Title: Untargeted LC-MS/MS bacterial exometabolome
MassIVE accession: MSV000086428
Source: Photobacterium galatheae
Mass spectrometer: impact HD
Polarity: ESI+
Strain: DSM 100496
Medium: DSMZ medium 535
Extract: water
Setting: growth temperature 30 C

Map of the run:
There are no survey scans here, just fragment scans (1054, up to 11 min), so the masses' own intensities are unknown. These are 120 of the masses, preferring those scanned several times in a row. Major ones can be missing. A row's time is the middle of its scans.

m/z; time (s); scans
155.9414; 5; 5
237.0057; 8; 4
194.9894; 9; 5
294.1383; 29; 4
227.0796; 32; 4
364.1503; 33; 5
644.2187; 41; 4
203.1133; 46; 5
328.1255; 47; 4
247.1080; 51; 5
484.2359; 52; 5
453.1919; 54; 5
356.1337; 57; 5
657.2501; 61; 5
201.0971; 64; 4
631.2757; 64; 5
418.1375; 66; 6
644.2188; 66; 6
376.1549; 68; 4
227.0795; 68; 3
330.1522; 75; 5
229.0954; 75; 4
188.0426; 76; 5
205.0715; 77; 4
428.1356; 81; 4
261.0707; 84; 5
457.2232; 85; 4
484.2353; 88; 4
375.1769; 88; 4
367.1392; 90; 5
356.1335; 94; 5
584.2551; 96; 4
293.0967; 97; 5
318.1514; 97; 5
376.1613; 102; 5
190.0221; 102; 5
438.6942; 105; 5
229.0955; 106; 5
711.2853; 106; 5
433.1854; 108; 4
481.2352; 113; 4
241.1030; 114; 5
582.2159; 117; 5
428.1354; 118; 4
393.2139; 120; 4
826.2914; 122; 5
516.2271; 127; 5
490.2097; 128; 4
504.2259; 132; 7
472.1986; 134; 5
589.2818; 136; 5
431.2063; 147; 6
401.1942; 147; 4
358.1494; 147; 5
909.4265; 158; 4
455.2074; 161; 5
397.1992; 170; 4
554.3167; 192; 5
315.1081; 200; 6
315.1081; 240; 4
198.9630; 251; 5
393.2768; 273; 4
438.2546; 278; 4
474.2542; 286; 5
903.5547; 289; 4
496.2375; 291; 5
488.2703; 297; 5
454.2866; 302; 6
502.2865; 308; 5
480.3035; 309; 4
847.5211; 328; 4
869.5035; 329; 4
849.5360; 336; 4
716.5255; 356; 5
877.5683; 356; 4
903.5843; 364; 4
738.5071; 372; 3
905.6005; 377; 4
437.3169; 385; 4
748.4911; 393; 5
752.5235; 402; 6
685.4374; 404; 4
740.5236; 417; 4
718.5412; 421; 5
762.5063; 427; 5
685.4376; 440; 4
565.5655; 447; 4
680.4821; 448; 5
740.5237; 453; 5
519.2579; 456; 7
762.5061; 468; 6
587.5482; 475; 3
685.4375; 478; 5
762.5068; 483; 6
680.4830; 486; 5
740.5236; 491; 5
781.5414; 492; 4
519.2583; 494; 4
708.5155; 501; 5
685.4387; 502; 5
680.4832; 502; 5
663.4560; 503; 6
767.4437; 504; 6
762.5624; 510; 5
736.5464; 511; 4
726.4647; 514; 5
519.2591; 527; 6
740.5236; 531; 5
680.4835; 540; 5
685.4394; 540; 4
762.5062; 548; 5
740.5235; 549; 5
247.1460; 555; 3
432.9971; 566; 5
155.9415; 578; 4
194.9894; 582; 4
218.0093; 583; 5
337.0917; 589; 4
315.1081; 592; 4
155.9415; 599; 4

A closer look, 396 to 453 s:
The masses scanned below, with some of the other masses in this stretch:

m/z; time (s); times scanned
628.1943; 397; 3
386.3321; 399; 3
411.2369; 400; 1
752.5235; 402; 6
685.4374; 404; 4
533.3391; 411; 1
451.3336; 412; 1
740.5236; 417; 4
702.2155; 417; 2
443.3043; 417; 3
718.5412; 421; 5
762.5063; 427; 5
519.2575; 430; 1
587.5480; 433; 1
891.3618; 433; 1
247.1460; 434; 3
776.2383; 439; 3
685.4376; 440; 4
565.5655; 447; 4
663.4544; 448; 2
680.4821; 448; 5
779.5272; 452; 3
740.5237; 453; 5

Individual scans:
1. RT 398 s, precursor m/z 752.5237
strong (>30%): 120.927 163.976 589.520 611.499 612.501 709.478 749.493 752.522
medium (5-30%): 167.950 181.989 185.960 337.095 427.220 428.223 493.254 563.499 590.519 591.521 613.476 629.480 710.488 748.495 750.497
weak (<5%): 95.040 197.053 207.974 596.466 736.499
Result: Best ion formula, uncertain: C40H76NNaO8P+.

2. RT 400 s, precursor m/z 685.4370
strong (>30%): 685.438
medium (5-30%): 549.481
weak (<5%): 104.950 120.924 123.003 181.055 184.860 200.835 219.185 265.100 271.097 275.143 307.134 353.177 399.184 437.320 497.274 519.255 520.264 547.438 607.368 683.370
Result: Best ion formula, uncertain: C42H63NaO4P+. This ion alone may not settle the call.

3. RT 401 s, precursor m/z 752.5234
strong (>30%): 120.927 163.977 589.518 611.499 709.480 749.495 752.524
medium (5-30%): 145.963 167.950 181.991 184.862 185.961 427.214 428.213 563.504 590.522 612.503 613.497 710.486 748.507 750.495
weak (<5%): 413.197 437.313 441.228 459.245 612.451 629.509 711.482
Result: Best ion formula, uncertain: C40H76NNaO8P+.

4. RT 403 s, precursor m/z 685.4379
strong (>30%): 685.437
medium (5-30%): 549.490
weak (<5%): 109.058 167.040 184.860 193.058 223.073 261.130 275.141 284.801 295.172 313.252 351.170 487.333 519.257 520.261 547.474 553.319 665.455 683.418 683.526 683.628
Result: Ion formula C42H63NaO4P+; adduct and structure open. This ion alone may not settle the call.

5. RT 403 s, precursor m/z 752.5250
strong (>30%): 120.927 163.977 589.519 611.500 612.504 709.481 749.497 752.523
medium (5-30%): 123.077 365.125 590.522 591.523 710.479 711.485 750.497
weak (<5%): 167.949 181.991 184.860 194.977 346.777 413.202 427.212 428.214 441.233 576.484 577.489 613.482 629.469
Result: Best ion formula, uncertain: C40H76NNaO8P+.

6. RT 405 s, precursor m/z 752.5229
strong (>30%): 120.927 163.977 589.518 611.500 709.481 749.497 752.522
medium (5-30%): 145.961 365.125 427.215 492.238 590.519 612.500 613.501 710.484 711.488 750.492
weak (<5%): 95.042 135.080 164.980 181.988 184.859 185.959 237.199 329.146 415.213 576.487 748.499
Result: Best ion formula, uncertain: C40H76NNaO8P+.

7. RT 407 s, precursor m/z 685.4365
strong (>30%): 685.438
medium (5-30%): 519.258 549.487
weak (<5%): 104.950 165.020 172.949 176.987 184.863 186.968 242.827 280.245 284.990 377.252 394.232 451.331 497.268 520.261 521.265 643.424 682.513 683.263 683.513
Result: Best ion formula, uncertain: C42H63NaO4P+. This ion alone may not settle the call.

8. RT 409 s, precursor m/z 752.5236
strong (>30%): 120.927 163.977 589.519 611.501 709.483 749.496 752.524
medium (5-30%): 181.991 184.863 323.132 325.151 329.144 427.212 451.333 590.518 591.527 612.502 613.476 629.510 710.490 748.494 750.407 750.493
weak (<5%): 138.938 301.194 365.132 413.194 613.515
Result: Best ion formula, uncertain: C40H76NNaO8P+.

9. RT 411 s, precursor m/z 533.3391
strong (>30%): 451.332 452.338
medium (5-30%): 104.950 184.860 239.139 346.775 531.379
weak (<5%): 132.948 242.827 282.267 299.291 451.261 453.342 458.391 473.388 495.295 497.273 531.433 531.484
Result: Ranked ion formulas (unconfirmed): C33H45N2O4+ 0.09. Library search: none.

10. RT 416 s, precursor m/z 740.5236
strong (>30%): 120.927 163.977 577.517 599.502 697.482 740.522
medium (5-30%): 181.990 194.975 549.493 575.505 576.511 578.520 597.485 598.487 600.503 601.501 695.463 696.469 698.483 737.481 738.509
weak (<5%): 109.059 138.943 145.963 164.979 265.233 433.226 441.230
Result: Best ion formula, uncertain: C39H76NNaO8P+. (p = 0.80). Likely class: Glycerophospholipids.
Peak assignments:
- 138.943 CO6P+
- 145.963 C3HNO4P+
- 598.487 C38H64NO4+
- 599.502 C37H68NaO4+
- 695.463 C37H69NaO8P+ loss of C2H7N
- 697.482 C37H71NaO8P+ loss of C2H5N
- 740.522 precursor

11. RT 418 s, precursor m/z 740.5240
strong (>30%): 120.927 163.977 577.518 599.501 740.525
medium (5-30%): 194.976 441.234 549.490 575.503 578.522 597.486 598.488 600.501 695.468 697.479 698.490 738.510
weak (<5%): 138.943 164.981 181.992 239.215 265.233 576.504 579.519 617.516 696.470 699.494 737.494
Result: Best ion formula, uncertain: C39H76NNaO8P+. (p = 0.80). Likely class: Glycerophospholipids.
Peak assignments:
- 599.501 C37H68NaO4+
- 695.468 C37H69NaO8P+ loss of C2H7N
- 697.479 C37H71NaO8P+ loss of C2H5N
- 740.525 precursor

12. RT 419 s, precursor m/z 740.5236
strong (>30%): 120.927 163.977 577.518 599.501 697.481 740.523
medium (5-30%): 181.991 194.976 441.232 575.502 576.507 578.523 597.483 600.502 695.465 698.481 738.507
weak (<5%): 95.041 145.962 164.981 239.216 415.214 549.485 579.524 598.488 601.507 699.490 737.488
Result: Best ion formula, uncertain: C39H76NNaO8P+. (p = 0.80). Likely class: Glycerophospholipids.
Peak assignments:
- 599.501 C37H68NaO4+
- 695.465 C37H69NaO8P+ loss of C2H7N
- 697.481 C37H71NaO8P+ loss of C2H5N
- 740.523 precursor

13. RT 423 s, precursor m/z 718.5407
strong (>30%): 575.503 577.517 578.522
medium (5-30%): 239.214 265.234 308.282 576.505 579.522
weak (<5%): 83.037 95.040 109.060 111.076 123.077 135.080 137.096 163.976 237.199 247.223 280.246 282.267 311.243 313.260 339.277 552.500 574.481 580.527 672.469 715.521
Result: [M+H]+ of PE 34:1, C39H76NO8P (rule-based lipid annotation).
Peak assignments:
- 575.503 C37H67O4+
- 577.517 C37H69O4+

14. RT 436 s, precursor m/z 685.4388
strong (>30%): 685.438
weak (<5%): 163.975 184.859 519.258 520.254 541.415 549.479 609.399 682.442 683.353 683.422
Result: Ion formula C42H63NaO4P+; adduct and structure open. This ion alone may not settle the call.

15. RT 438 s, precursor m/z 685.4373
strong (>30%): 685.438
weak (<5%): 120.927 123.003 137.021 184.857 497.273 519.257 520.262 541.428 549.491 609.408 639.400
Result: Best ion formula, uncertain: C42H63NaO4P+. This ion alone may not settle the call.

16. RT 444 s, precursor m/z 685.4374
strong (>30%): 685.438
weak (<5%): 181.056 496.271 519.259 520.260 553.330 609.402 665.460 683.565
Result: Best ion formula, uncertain: C42H63NaO4P+. This ion alone may not settle the call.

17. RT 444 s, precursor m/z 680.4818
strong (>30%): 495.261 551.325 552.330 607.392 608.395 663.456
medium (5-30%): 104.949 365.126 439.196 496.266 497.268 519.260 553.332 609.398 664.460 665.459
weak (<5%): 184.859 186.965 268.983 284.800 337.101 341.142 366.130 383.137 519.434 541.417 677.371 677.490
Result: [M+NH4]+ of C42H63O4P, probably Tris(2,4-di-tert-butylphenyl)phosphate, CC(C)(C)c1ccc(OP(=O)(Oc2ccc(C(C)(C)C)cc2C(C)(C)C)Oc2ccc(C(C)(C)C)cc2C(C)(C)C)c(C(C)(C)C)c1. (p = 0.74). Likely class: Organic phosphoric acids and derivatives.
Structure candidates for C42H63O4P [M+NH4]+, most likely first:
- Tris(2,4-di-tert-butylphenyl)phosphate, CC(C)(C)c1ccc(OP(=O)(Oc2ccc(C(C)(C)C)cc2C(C)(C)C)Oc2ccc(C(C)(C)C)cc2C(C)(C)C)c(C(C)(C)C)c1 74%
- something else 26%
Peak assignments:
- 551.325 C34H48O4P+
- 607.392 C38H56O4P+ loss of C4H11N
- 663.456 C42H64O4P+ loss of NH3

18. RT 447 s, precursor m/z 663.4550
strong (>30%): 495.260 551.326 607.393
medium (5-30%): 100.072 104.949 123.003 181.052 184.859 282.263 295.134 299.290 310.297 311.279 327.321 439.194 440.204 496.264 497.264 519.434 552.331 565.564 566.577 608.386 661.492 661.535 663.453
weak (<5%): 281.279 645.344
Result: Elutes with scan 17, and together they fit one molecule, C42H63O4P, as [M+NH4]+ there and [M+H]+ here. So this ion is probably C42H64O4P+.

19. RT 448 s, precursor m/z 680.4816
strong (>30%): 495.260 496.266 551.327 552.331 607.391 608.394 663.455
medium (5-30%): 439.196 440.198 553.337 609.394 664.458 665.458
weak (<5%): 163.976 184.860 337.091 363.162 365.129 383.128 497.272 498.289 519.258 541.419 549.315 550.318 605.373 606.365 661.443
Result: [M+NH4]+ of C42H63O4P, probably Tris(2,4-di-tert-butylphenyl)phosphate, CC(C)(C)c1ccc(OP(=O)(Oc2ccc(C(C)(C)C)cc2C(C)(C)C)Oc2ccc(C(C)(C)C)cc2C(C)(C)C)c(C(C)(C)C)c1. (p = 0.74). Likely class: Organic phosphoric acids and derivatives.
Structure candidates for C42H63O4P [M+NH4]+, most likely first:
- Tris(2,4-di-tert-butylphenyl)phosphate, CC(C)(C)c1ccc(OP(=O)(Oc2ccc(C(C)(C)C)cc2C(C)(C)C)Oc2ccc(C(C)(C)C)cc2C(C)(C)C)c(C(C)(C)C)c1 74%
- something else 26%
Peak assignments:
- 551.327 C34H48O4P+
- 607.391 C38H56O4P+ loss of C4H11N
- 663.455 C42H64O4P+ loss of NH3

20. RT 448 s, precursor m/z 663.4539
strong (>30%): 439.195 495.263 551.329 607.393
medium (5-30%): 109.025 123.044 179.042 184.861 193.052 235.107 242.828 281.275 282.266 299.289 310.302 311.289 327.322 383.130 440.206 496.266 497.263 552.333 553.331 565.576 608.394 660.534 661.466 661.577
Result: Comes out with scan 17, and together they fit one molecule, C42H63O4P, as [M+NH4]+ there and [M+H]+ here. [M+H]+ of C42H63O4P, probably Tris(2,4-di-tert-butylphenyl)phosphate, CC(C)(C)c1ccc(OP(=O)(Oc2ccc(C(C)(C)C)cc2C(C)(C)C)Oc2ccc(C(C)(C)C)cc2C(C)(C)C)c(C(C)(C)C)c1. (p = 0.79). Likely class: Organic phosphoric acids and derivatives.
Structure candidates for C42H63O4P [M+H]+, most likely first:
- Tris(2,4-di-tert-butylphenyl)phosphate, CC(C)(C)c1ccc(OP(=O)(Oc2ccc(C(C)(C)C)cc2C(C)(C)C)Oc2ccc(C(C)(C)C)cc2C(C)(C)C)c(C(C)(C)C)c1 79%
- something else 21%
Peak assignments:
- 235.107 C10H20O4P+
- 495.263 C30H40O4P+
- 551.329 C34H48O4P+
- 607.393 C38H56O4P+ loss of C4H8

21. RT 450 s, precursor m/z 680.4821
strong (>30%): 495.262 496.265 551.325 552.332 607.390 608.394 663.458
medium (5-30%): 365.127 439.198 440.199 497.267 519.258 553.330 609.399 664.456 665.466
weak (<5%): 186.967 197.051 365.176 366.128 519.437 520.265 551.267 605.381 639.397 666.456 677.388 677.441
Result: Best ion formula, uncertain: C42H67NO4P+. (p = 0.75). Likely class: Organic phosphoric acids and derivatives.
Peak assignments:
- 495.262 C30H40O4P+
- 551.325 C34H48O4P+
- 607.390 C38H56O4P+ loss of C4H11N
- 663.458 C42H64O4P+ loss of NH3

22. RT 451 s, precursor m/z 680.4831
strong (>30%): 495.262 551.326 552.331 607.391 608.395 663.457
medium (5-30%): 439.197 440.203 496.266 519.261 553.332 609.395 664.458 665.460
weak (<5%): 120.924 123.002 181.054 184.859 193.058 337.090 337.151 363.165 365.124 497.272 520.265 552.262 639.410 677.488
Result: [M+NH4]+ of C42H63O4P, probably Tris(2,4-di-tert-butylphenyl)phosphate, CC(C)(C)c1ccc(OP(=O)(Oc2ccc(C(C)(C)C)cc2C(C)(C)C)Oc2ccc(C(C)(C)C)cc2C(C)(C)C)c(C(C)(C)C)c1. (p = 0.74). Likely class: Organic phosphoric acids and derivatives.
Structure candidates for C42H63O4P [M+NH4]+, most likely first:
- Tris(2,4-di-tert-butylphenyl)phosphate, CC(C)(C)c1ccc(OP(=O)(Oc2ccc(C(C)(C)C)cc2C(C)(C)C)Oc2ccc(C(C)(C)C)cc2C(C)(C)C)c(C(C)(C)C)c1 74%
- something else 26%
Peak assignments:
- 495.262 C30H40O4P+
- 551.326 C34H48O4P+
- 607.391 C38H56O4P+ loss of C4H11N
- 663.457 C42H64O4P+ loss of NH3

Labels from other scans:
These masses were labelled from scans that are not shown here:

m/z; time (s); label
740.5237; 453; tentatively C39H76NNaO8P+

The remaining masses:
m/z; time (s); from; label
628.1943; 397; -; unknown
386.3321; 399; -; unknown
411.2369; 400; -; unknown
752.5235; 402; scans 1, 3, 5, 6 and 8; tentatively C40H76NNaO8P+
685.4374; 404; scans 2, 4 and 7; tentatively C42H63NaO4P+
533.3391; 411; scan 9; unknown
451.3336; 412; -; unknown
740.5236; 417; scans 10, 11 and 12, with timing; probably [M+Na]+ of the molecule that gives 718.5412 (PE 34:1)
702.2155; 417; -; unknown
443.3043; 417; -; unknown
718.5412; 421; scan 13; PE 34:1, C39H76NO8P [M+H]+
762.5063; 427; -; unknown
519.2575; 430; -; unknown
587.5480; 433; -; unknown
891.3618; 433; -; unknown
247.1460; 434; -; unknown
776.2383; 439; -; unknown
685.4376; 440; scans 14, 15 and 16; probably C42H63NaO4P+
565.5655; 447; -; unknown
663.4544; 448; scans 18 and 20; likely Tris(2,4-di-tert-butylphenyl)phosphate, C42H63O4P [M+H]+, usually a lab contaminant
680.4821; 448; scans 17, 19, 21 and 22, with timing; probably [M+NH4]+ of the molecule that gives 663.4544 (likely Tris(2,4-di-tert-butylphenyl)phosphate), usually a lab contaminant
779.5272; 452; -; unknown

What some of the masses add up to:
- At 421 s, 2 masses probably come from one molecule, PE 34:1 (C39H76NO8P): 718.5412 [M+H]+ and 740.5236 [M+Na]+.
- At 448 s, 2 masses probably come from one molecule, likely Tris(2,4-di-tert-butylphenyl)phosphate (C42H63O4P), usually a lab contaminant: 663.4544 [M+H]+ and 680.4821 [M+NH4]+.